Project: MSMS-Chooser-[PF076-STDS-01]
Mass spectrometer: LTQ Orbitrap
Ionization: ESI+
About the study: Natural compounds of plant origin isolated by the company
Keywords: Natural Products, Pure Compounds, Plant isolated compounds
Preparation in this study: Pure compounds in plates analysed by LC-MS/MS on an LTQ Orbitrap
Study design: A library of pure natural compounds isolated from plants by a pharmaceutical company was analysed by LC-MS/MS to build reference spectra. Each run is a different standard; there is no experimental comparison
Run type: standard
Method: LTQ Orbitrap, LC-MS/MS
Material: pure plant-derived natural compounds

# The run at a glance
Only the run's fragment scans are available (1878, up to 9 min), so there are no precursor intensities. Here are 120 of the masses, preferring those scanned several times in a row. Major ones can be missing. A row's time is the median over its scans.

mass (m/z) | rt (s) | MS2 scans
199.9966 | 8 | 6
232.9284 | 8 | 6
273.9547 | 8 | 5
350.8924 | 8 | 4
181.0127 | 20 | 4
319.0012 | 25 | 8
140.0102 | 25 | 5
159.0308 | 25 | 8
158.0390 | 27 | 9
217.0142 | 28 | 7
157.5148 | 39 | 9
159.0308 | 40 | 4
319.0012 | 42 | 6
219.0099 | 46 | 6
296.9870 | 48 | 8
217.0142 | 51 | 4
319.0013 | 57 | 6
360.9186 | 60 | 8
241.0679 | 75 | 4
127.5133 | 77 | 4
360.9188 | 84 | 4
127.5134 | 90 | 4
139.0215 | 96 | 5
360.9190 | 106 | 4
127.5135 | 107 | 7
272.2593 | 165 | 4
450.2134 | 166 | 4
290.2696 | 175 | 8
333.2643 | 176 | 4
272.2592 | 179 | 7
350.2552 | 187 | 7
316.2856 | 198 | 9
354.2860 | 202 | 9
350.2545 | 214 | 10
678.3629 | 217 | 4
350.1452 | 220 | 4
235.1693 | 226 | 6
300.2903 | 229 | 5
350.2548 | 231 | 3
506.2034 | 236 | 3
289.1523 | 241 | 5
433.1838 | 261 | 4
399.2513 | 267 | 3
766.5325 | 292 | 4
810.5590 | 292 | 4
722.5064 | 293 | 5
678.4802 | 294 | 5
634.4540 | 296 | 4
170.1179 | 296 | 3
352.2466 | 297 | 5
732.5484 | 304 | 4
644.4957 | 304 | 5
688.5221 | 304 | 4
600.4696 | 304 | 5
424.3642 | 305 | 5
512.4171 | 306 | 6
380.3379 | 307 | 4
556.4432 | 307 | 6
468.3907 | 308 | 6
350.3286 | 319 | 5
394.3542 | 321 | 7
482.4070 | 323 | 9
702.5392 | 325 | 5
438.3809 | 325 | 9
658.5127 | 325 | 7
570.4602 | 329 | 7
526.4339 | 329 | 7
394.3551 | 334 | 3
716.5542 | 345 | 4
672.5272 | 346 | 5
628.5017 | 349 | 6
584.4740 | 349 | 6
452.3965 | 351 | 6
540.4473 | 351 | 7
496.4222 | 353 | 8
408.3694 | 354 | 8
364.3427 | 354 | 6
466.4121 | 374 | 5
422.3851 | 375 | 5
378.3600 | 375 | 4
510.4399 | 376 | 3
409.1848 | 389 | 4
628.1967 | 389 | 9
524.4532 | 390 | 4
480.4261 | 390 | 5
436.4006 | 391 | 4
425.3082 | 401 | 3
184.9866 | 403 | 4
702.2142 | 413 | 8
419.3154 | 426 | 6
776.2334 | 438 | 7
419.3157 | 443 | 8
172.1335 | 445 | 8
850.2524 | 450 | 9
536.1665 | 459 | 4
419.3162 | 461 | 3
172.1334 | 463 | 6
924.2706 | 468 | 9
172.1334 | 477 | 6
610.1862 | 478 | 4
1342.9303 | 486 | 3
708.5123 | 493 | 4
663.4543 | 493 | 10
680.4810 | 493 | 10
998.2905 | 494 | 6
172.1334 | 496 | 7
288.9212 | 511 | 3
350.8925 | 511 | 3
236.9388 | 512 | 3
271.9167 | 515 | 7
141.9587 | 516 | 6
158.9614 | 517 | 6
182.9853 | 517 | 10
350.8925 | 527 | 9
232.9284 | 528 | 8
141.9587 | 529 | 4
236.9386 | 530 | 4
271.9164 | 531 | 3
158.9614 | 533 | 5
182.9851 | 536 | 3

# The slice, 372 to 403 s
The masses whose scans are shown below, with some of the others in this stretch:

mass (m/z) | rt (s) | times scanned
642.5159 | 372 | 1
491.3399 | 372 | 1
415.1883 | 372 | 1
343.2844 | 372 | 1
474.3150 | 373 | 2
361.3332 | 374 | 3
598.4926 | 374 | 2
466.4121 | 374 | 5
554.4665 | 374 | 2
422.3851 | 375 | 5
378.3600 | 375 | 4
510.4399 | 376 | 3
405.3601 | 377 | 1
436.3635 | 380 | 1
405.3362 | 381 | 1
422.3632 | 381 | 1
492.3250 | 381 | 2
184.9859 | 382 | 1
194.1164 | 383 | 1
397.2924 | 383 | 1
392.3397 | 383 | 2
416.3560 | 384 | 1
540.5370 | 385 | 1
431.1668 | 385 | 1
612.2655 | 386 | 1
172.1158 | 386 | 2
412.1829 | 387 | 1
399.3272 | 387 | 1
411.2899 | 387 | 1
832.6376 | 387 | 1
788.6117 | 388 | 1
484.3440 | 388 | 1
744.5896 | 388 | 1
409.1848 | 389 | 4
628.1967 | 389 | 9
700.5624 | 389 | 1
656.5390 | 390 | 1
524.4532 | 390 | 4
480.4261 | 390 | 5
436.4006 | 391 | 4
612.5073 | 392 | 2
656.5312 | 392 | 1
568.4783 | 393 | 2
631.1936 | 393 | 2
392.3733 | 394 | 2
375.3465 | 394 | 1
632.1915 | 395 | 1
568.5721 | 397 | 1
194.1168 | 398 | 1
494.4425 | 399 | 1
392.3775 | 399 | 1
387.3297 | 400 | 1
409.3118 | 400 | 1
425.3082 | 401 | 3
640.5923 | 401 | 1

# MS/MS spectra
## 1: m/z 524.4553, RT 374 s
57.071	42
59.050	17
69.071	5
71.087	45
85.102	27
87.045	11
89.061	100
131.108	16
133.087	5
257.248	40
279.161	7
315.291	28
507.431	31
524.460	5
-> Ion C28H62NO7+, likely [M+NH4]+ of C28H58O7; structure open. Estimated probability 0.97. Likely class: Organooxygen compounds.
Possible structures for C28H58O7 [M+NH4]+ (probability): CCCCCCCCCCCCOCC(C)OCC(C)OCC(C)OCC(C)OCCOCCO, p=0.16; other, p=0.84
Peak formulas, by exact mass: 524.460 C28H62NO7+ precursor; 507.431 C28H59O7+; 257.248 C16H33O2+; 131.108 C7H15O2+; 87.045 C4H7O2+; 85.102 C6H13+; 71.087 C5H11+; 69.071 C5H9+; 59.050 C3H7O+; 57.071 C4H9+

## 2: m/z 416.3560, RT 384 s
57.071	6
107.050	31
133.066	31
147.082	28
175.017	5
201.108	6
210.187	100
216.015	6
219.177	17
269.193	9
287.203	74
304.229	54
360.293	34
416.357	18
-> Composition C27H46NO2+; not identified further. Estimated probability 0.97.
Peak formulas, by exact mass: 416.357 C27H46NO2+ precursor; 360.293 C23H38NO2+; 304.229 C19H30NO2+; 287.203 C19H27O2+; 219.177 C15H23O+; 210.187 C13H24NO+; 147.082 C10H11O+; 133.066 C9H9O+; 107.050 C7H7O+; 57.071 C4H9+

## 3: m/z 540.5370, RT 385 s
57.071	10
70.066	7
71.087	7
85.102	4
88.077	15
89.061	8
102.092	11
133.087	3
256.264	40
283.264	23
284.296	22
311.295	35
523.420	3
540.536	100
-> Composition C34H70NO3+; not identified further. Estimated probability 0.99.
Peak formulas, by exact mass: 540.536 C34H70NO3+ precursor; 311.295 C20H39O2+; 284.296 C18H38NO+; 283.264 C18H35O2+; 256.264 C16H34NO+; 102.092 C5H12NO+; 88.077 C4H10NO+; 85.102 C6H13+; 71.087 C5H11+; 70.066 C4H8N+; 57.071 C4H9+

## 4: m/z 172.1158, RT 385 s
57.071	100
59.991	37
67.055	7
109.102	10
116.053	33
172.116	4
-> Composition C9H18NS+; not identified further. Estimated probability 0.99.
Peak formulas, by exact mass: 172.116 C9H18NS+ precursor; 116.053 C5H10NS+; 109.102 C8H13+; 67.055 C5H7+; 59.991 CH2NS+; 57.071 C4H9+

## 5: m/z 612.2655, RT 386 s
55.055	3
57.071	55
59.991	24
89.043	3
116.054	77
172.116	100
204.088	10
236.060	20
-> Fragments with one fitting formula: 57.071 C4H9+. Candidate ion formulas, none certain: C33H42NO8S+ 0.09.

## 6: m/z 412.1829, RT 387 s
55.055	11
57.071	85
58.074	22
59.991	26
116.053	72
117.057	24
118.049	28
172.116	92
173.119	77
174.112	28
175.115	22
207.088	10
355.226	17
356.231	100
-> Fragments with one fitting formula: 118.049 C4H8NO3+, 57.071 C4H9+, 55.055 C4H7+.

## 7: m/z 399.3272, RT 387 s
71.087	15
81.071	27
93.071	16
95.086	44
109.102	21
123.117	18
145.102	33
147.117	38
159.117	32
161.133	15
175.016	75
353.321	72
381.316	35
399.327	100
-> Composition C27H43O2+; not identified further. Estimated probability 0.95.
Peak formulas, by exact mass: 399.327 C27H43O2+ precursor; 381.316 C27H41O+; 353.321 C26H41+; 161.133 C12H17+; 159.117 C12H15+; 147.117 C11H15+; 145.102 C11H13+; 123.117 C9H15+; 109.102 C8H13+; 95.086 C7H11+; 93.071 C7H9+; 81.071 C6H9+; 71.087 C5H11+

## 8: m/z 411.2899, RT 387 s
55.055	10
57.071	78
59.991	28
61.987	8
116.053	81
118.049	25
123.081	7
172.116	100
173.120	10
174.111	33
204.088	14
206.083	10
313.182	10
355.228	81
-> Losses from the precursor: C4H8 to 355.228. Fragments with one fitting formula: 118.049 C4H8NO3+, 57.071 C4H9+, 55.055 C4H7+. Candidate ion formulas, none certain: C19H43N2O5S+ 0.13.

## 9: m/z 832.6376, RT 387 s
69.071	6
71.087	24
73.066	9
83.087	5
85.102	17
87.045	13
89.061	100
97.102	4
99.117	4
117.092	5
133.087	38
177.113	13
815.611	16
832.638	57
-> Tentatively CCCCCCCCCCCCCCCCOCCOCCOCCOCCOCCOCCOCCOCCOCCOCCOCCOCCOCCO or a related isomer (C42H86O14, [M+NH4]+). Estimated probability 0.56. Likely class: Organooxygen compounds.
Peak formulas, by exact mass: 832.638 C42H90NO14+ precursor; 815.611 C42H87O14+; 177.113 C8H17O4+; 133.087 C6H13O3+; 117.092 C6H13O2+; 99.117 C7H15+; 97.102 C7H13+; 89.061 C4H9O2+; 87.045 C4H7O2+; 85.102 C6H13+; 83.087 C6H11+; 73.066 C4H9O+; 71.087 C5H11+; 69.071 C5H9+

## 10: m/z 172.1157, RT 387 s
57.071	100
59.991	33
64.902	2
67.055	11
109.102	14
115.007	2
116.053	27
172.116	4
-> Composition C9H18NS+; not identified further. Estimated probability 1.00.
Peak formulas, by exact mass: 172.116 C9H18NS+ precursor; 116.053 C5H10NS+; 109.102 C8H13+; 67.055 C5H7+; 59.991 CH2NS+; 57.071 C4H9+

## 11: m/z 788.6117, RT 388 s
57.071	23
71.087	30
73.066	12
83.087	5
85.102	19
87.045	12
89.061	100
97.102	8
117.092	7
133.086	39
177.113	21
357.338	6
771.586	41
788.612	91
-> Ion C40H86NO13+, likely [M+NH4]+ of C40H82O13; structure open. Estimated probability 0.96. Likely class: Organooxygen compounds.
Peak formulas, by exact mass: 788.612 C40H86NO13+ precursor; 771.586 C40H83O13+; 357.338 C22H45O3+; 177.113 C8H17O4+; 133.086 C6H13O3+; 117.092 C6H13O2+; 97.102 C7H13+; 89.061 C4H9O2+; 87.045 C4H7O2+; 85.102 C6H13+; 83.087 C6H11+; 73.066 C4H9O+; 71.087 C5H11+; 57.071 C4H9+

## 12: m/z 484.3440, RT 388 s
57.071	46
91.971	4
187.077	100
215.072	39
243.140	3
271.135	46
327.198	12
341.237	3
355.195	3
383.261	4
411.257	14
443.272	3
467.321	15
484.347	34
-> Losses from the precursor: NH3 to 467.321. Candidate ion formulas, none certain: C30H46NO4+ 0.76. Under C30H46NO4+: fragments: 467.321 C30H43O4+, 411.257 C26H35O4+, 327.198 C21H27O3+, 271.135 C17H19O3+, 215.072 C13H11O3+, 187.077 C12H11O2+, 57.071 C4H9+.

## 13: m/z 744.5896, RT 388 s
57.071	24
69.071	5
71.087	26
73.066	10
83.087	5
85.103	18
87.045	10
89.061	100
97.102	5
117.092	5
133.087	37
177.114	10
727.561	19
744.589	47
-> Ion C38H82NO12+, likely [M+NH4]+ of C38H78O12; structure open. Estimated probability 0.97.
Possible structures for C38H78O12 [M+NH4]+ (probability): CCCCCCCCCCCCCCCCOCCOCCOCCOCCOCCOCCOCCOCCOCCOCCOCCO, p=0.44; other, p=0.56
Peak formulas, by exact mass: 744.589 C38H82NO12+ precursor; 727.561 C38H79O12+; 177.114 C8H17O4+; 133.087 C6H13O3+; 117.092 C6H13O2+; 97.102 C7H13+; 89.061 C4H9O2+; 87.045 C4H7O2+; 85.103 C6H13+; 83.087 C6H11+; 73.066 C4H9O+; 71.087 C5H11+; 69.071 C5H9+; 57.071 C4H9+

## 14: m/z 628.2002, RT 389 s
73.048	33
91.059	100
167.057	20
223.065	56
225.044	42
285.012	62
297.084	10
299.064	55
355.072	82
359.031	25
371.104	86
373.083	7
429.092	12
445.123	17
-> Reads as siloxane background ion. Estimated probability 0.95.

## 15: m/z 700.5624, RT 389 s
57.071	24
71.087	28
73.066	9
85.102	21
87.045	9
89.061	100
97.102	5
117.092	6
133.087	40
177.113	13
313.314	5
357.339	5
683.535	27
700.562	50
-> Tentatively CCCCCCCCCCCCCCCCOCCOCCOCCOCCOCCOCCOCCOCCOCCOCCO or a related isomer (C36H74O11, [M+NH4]+). Estimated probability 0.50.
Peak formulas, by exact mass: 700.562 C36H78NO11+ precursor; 683.535 C36H75O11+; 357.339 C22H45O3+; 313.314 C20H41O2+; 177.113 C8H17O4+; 133.087 C6H13O3+; 117.092 C6H13O2+; 97.102 C7H13+; 89.061 C4H9O2+; 87.045 C4H7O2+; 85.102 C6H13+; 73.066 C4H9O+; 71.087 C5H11+; 57.071 C4H9+

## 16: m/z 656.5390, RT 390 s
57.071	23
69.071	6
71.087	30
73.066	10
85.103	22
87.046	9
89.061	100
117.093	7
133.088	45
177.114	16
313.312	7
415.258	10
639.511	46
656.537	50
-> Tentatively CCCCCCCCCCCCCCCCOCCOCCOCCOCCOCCOCCOCCOCCOCCO or a related isomer (C34H70O10, [M+NH4]+). Estimated probability 0.69. Likely class: Organooxygen compounds.
Peak formulas, by exact mass: 656.537 C34H74NO10+ precursor; 639.511 C34H71O10+; 415.258 C18H39O10+; 313.312 C20H41O2+; 117.093 C6H13O2+; 87.046 C4H7O2+; 85.103 C6H13+; 73.066 C4H9O+; 71.087 C5H11+; 69.071 C5H9+; 57.071 C4H9+

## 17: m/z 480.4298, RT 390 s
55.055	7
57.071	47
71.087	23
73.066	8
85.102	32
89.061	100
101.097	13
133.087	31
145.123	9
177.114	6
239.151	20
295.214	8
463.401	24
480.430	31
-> Ion C26H58NO6+, likely [M+NH4]+ of C26H54O6; structure open. Estimated probability 0.95. Likely class: Organooxygen compounds.
Possible structures for C26H54O6 [M+NH4]+ (probability): 2-[2-[2-[2-(2-hexadecoxyethoxy)ethoxy]ethoxy]ethoxy]ethanol, CCCCCCCCCCCCCCCCOCCOCCOCCOCCOCCO, p=0.48; other, p=0.52
Peak formulas, by exact mass: 480.430 C26H58NO6+ precursor; 463.401 C26H55O6+; 295.214 C14H31O6+; 239.151 C10H23O6+; 145.123 C8H17O2+; 101.097 C6H13O+; 85.102 C6H13+; 73.066 C4H9O+; 71.087 C5H11+; 57.071 C4H9+; 55.055 C4H7+

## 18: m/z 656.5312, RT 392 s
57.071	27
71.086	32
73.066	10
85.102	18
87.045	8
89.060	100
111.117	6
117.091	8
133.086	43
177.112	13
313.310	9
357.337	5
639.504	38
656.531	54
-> Tentatively CCCCCCCCCCCCCCCCOCCOCCOCCOCCOCCOCCOCCOCCOCCO or a related isomer (C34H70O10, [M+NH4]+). Estimated probability 0.64. Likely class: Organooxygen compounds.
Peak formulas, by exact mass: 656.531 C34H74NO10+ precursor; 639.504 C34H71O10+; 357.337 C22H45O3+; 313.310 C20H41O2+; 117.091 C6H13O2+; 111.117 C8H15+; 87.045 C4H7O2+; 85.102 C6H13+; 73.066 C4H9O+; 71.086 C5H11+; 57.071 C4H9+

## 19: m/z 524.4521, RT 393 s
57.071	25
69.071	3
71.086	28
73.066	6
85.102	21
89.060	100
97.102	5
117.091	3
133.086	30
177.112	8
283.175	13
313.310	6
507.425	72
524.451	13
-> Ion C28H62NO7+, likely [M+NH4]+ of C28H58O7; structure open. Estimated probability 0.99.
Possible structures for C28H58O7 [M+NH4]+ (probability): CCCCCCCCCCCCCCCCOCCOCCOCCOCCOCCOCCO, p=0.49; other, p=0.51
Peak formulas, by exact mass: 524.451 C28H62NO7+ precursor; 507.425 C28H59O7+; 283.175 C12H27O7+; 97.102 C7H13+; 85.102 C6H13+; 73.066 C4H9O+; 71.086 C5H11+; 57.071 C4H9+

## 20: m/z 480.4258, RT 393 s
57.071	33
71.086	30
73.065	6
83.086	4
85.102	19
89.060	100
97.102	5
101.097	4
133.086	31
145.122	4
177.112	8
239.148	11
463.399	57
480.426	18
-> Ion C26H58NO6+, likely [M+NH4]+ of C26H54O6; structure open. Estimated probability 0.98.
Possible structures for C26H54O6 [M+NH4]+ (probability): 2-[2-[2-[2-(2-hexadecoxyethoxy)ethoxy]ethoxy]ethoxy]ethanol, CCCCCCCCCCCCCCCCOCCOCCOCCOCCOCCO, p=0.48; other, p=0.52
Peak formulas, by exact mass: 480.426 C26H58NO6+ precursor; 463.399 C26H55O6+; 239.148 C10H23O6+; 101.097 C6H13O+; 97.102 C7H13+; 85.102 C6H13+; 73.065 C4H9O+; 71.086 C5H11+; 57.071 C4H9+

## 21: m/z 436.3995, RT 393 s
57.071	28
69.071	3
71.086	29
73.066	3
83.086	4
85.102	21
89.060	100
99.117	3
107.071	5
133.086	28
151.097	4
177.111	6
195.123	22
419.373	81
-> Ion C24H54NO5+, likely [M+NH4]+ of C24H50O5; structure open. Estimated probability 0.94.
Possible structures for C24H50O5 [M+NH4]+ (probability): 2-[2-[2-(2-hexadecoxyethoxy)ethoxy]ethoxy]ethanol, CCCCCCCCCCCCCCCCOCCOCCOCCOCCO, p=0.49; other, p=0.51
Peak formulas, by exact mass: 419.373 C24H51O5+; 195.123 C8H19O5+; 151.097 C6H15O4+; 107.071 C4H11O3+; 85.102 C6H13+; 71.086 C5H11+; 57.071 C4H9+

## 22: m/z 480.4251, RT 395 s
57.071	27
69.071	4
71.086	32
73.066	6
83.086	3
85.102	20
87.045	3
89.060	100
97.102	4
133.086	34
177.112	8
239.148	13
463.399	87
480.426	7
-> Ion C26H58NO6+, likely [M+NH4]+ of C26H54O6; structure open. Estimated probability 0.97. Likely class: Organooxygen compounds.
Possible structures for C26H54O6 [M+NH4]+ (probability): 2-[2-[2-[2-(2-hexadecoxyethoxy)ethoxy]ethoxy]ethoxy]ethanol, CCCCCCCCCCCCCCCCOCCOCCOCCOCCOCCO, p=0.48; other, p=0.52
Peak formulas, by exact mass: 480.426 C26H58NO6+ precursor; 463.399 C26H55O6+; 239.148 C10H23O6+; 85.102 C6H13+; 73.066 C4H9O+; 71.086 C5H11+; 57.071 C4H9+

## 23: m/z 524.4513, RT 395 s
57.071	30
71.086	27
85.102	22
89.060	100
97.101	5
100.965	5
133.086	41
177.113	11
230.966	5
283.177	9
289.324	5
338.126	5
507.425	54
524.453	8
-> Ion C28H62NO7+, likely [M+NH4]+ of C28H58O7; structure open. Estimated probability 0.98.
Possible structures for C28H58O7 [M+NH4]+ (probability): CCCCCCCCCCCCCCCCOCCOCCOCCOCCOCCOCCO, p=0.49; other, p=0.51
Peak formulas, by exact mass: 524.453 C28H62NO7+ precursor; 507.425 C28H59O7+; 283.177 C12H27O7+; 97.101 C7H13+; 85.102 C6H13+; 71.086 C5H11+; 57.071 C4H9+

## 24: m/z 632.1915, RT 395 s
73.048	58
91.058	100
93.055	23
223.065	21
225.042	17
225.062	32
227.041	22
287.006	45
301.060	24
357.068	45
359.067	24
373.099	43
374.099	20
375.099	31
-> Fragments with one fitting formula: 93.055 C3H9O3+.

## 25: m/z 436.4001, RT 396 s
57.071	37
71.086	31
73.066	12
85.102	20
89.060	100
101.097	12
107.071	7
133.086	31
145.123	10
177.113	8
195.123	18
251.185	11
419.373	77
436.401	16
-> Ion C24H54NO5+, likely [M+NH4]+ of C24H50O5; structure open. Estimated probability 0.92.
Possible structures for C24H50O5 [M+NH4]+ (probability): 2-[2-[2-(2-hexadecoxyethoxy)ethoxy]ethoxy]ethanol, CCCCCCCCCCCCCCCCOCCOCCOCCOCCO, p=0.49; other, p=0.51
Peak formulas, by exact mass: 436.401 C24H54NO5+ precursor; 419.373 C24H51O5+; 251.185 C12H27O5+; 195.123 C8H19O5+; 145.123 C8H17O2+; 107.071 C4H11O3+; 101.097 C6H13O+; 85.102 C6H13+; 73.066 C4H9O+; 71.086 C5H11+; 57.071 C4H9+

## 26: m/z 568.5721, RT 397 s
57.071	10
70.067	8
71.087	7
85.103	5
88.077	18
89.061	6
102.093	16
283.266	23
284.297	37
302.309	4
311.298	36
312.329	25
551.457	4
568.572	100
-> Composition C36H74NO3+; not identified further. Estimated probability 0.99. Likely class: Fatty Acyls.
Peak formulas, by exact mass: 568.572 C36H74NO3+ precursor; 312.329 C20H42NO+; 311.298 C20H39O2+; 302.309 C18H40NO2+; 284.297 C18H38NO+; 283.266 C18H35O2+; 85.103 C6H13+; 71.087 C5H11+; 57.071 C4H9+

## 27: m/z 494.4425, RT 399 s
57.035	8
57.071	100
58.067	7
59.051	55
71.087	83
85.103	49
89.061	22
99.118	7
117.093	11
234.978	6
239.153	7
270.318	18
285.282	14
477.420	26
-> Ion C27H60NO6+, likely [M+NH4]+ of C27H56O6; structure open. Estimated probability 0.97. Likely class: Organooxygen compounds.
Possible structures for C27H56O6 [M+NH4]+ (probability): CCCCCCCCCCCCOCC(C)OCC(C)OCC(C)OCC(C)OCC(C)O (in silico), p=0.19; CCCCCCCCCCCCOC(C)COC(C)COC(C)COC(C)COC(C)CO, p=0.12; other, p=0.69
Peak formulas, by exact mass: 477.420 C27H57O6+; 270.318 C18H40N+; 117.093 C6H13O2+; 99.118 C7H15+; 85.103 C6H13+; 71.087 C5H11+; 59.051 C3H7O+; 57.071 C4H9+; 57.035 C3H5O+

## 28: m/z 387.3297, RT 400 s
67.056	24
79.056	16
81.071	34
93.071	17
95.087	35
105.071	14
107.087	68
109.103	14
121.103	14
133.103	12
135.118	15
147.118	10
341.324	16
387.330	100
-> Composition C26H43O2+; not identified further. Estimated probability 0.99.
Peak formulas, by exact mass: 387.330 C26H43O2+ precursor; 341.324 C25H41+; 147.118 C11H15+; 135.118 C10H15+; 133.103 C10H13+; 121.103 C9H13+; 109.103 C8H13+; 107.087 C8H11+; 105.071 C8H9+; 95.087 C7H11+; 93.071 C7H9+; 81.071 C6H9+; 79.056 C6H7+; 67.056 C5H7+

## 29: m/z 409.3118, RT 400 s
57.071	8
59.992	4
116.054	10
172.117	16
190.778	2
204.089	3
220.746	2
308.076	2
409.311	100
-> Composition C26H42NaO2+; not identified further. Another ion of the same compound would help confirm this.

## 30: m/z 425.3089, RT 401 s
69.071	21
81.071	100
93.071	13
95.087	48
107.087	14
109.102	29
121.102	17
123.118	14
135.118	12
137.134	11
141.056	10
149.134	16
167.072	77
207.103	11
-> Ion C28H41O3+, likely [M+H]+ of C28H40O3; structure open. Estimated probability 0.92. Likely class: Prenol lipids.
Possible structures for C28H40O3 [M+H]+ (probability): COC1=CC(=O)C(C)=C(CC=C(C)CCC=C(C)CCC=C(C)CCC=C(C)C)C1=O, p=0.45; COC1=CC(=O)C(CC=C(C)CCC=C(C)CCC=C(C)CCC=C(C)C)=C(C)C1=O (in silico), p=0.03; other, p=0.52
Peak formulas, by exact mass: 207.103 C12H15O3+; 167.072 C9H11O3+; 149.134 C11H17+; 141.056 C7H9O3+; 137.134 C10H17+; 135.118 C10H15+; 123.118 C9H15+; 121.102 C9H13+; 109.102 C8H13+; 107.087 C8H11+; 95.087 C7H11+; 93.071 C7H9+; 81.071 C6H9+; 69.071 C5H9+

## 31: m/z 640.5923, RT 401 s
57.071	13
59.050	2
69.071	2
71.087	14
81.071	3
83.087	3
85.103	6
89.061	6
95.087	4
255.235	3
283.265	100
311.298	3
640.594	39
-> Ion formula probably C39H78NO5+.
Peak formulas, by exact mass: 640.594 C39H78NO5+ precursor; 283.265 C18H35O2+; 85.103 C6H13+; 71.087 C5H11+; 57.071 C4H9+

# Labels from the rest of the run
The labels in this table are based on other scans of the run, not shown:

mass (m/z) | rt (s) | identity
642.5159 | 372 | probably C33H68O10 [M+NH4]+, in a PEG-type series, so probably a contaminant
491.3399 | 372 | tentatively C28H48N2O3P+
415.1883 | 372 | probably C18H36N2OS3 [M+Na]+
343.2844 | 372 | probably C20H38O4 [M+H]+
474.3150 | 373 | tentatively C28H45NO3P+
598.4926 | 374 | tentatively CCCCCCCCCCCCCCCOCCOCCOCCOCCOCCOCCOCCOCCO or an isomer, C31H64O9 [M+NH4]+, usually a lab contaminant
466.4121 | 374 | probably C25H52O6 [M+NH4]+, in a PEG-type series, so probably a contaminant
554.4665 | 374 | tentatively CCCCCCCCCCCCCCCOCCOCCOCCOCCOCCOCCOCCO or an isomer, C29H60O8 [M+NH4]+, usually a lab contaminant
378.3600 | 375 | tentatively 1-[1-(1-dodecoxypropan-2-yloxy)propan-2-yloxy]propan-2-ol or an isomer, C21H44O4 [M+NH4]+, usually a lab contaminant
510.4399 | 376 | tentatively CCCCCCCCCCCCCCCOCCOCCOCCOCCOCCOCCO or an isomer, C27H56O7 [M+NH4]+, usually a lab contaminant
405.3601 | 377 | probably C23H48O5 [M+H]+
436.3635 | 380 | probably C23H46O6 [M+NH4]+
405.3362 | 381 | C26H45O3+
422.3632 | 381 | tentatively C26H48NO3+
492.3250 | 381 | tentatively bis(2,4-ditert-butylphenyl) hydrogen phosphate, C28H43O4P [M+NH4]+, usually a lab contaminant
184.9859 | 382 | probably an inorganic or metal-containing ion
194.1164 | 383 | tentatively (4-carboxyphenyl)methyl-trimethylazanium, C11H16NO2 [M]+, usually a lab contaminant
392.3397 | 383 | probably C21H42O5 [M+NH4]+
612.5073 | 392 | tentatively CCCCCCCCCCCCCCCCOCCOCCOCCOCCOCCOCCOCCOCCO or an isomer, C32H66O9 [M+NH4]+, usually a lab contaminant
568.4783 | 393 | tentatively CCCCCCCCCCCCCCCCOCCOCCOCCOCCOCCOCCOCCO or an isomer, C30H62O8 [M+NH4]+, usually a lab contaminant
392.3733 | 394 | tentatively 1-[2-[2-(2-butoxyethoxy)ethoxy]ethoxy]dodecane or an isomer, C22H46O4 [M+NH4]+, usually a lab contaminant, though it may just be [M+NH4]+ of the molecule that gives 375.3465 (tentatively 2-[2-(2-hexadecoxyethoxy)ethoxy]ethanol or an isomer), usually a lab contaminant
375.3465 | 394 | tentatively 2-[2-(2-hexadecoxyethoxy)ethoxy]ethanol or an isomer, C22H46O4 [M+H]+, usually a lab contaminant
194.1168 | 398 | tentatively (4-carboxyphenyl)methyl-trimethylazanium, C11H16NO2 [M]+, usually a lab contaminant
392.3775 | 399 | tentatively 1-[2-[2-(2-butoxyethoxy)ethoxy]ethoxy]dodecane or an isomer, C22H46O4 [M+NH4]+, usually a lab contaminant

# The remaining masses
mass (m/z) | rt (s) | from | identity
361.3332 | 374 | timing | probably [M+H]+ of the molecule that gives 378.3600 (C21H44O4), usually a lab contaminant
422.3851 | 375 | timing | probably [M+NH4]+ of the molecule that gives 405.3601 (C23H48O5)
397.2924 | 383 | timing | probably [M+Na]+ of the molecule that gives 392.3397 (C21H42O5)
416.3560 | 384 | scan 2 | C27H46NO2+
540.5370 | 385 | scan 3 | C34H70NO3+
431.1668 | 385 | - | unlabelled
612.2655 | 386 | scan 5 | unlabelled
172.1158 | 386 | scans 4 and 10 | C9H18NS+
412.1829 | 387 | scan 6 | unlabelled
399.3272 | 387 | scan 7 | C27H43O2+
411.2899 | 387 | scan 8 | unlabelled
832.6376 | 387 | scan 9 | tentatively CCCCCCCCCCCCCCCCOCCOCCOCCOCCOCCOCCOCCOCCOCCOCCOCCOCCOCCO or an isomer, C42H86O14 [M+NH4]+, usually a lab contaminant
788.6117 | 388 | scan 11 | probably C40H82O13 [M+NH4]+, in a PEG-type series, so probably a contaminant
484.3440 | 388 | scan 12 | unlabelled
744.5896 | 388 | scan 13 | probably C38H78O12 [M+NH4]+, in a PEG-type series, so probably a contaminant
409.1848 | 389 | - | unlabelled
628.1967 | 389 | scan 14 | probably a siloxane background ion
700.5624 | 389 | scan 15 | tentatively CCCCCCCCCCCCCCCCOCCOCCOCCOCCOCCOCCOCCOCCOCCOCCO or an isomer, C36H74O11 [M+NH4]+, usually a lab contaminant
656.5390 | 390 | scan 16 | tentatively CCCCCCCCCCCCCCCCOCCOCCOCCOCCOCCOCCOCCOCCOCCO or an isomer, C34H70O10 [M+NH4]+, usually a lab contaminant
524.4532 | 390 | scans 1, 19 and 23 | probably C28H58O7 [M+NH4]+, in a PEG-type series, so probably a contaminant
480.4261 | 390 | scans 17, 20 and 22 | probably C26H54O6 [M+NH4]+, in a PEG-type series, so probably a contaminant
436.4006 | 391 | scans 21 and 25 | probably C24H50O5 [M+NH4]+, in a PEG-type series, so probably a contaminant
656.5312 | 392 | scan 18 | tentatively CCCCCCCCCCCCCCCCOCCOCCOCCOCCOCCOCCOCCOCCOCCO or an isomer, C34H70O10 [M+NH4]+, usually a lab contaminant
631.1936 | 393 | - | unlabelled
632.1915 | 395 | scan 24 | unlabelled
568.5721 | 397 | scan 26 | C36H74NO3+
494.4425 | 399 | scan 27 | probably C27H56O6 [M+NH4]+
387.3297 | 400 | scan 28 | C26H43O2+
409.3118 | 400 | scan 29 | probably C26H42NaO2+
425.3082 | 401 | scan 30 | probably C28H40O3 [M+H]+
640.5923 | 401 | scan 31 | tentatively C39H78NO5+

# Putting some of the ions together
- At 375 s, 2 masses probably come from one molecule, tentatively 1-[1-(1-dodecoxypropan-2-yloxy)propan-2-yloxy]propan-2-ol or an isomer (C21H44O4), usually a lab contaminant: 378.3600 [M+NH4]+ and 361.3332 [M+H]+.
- At 377 s, 2 masses probably come from one molecule, C23H48O5: 405.3601 [M+H]+ and 422.3851 [M+NH4]+.
- At 383 s, 2 masses probably come from one molecule, C21H42O5: 392.3397 [M+NH4]+ and 397.2924 [M+Na]+.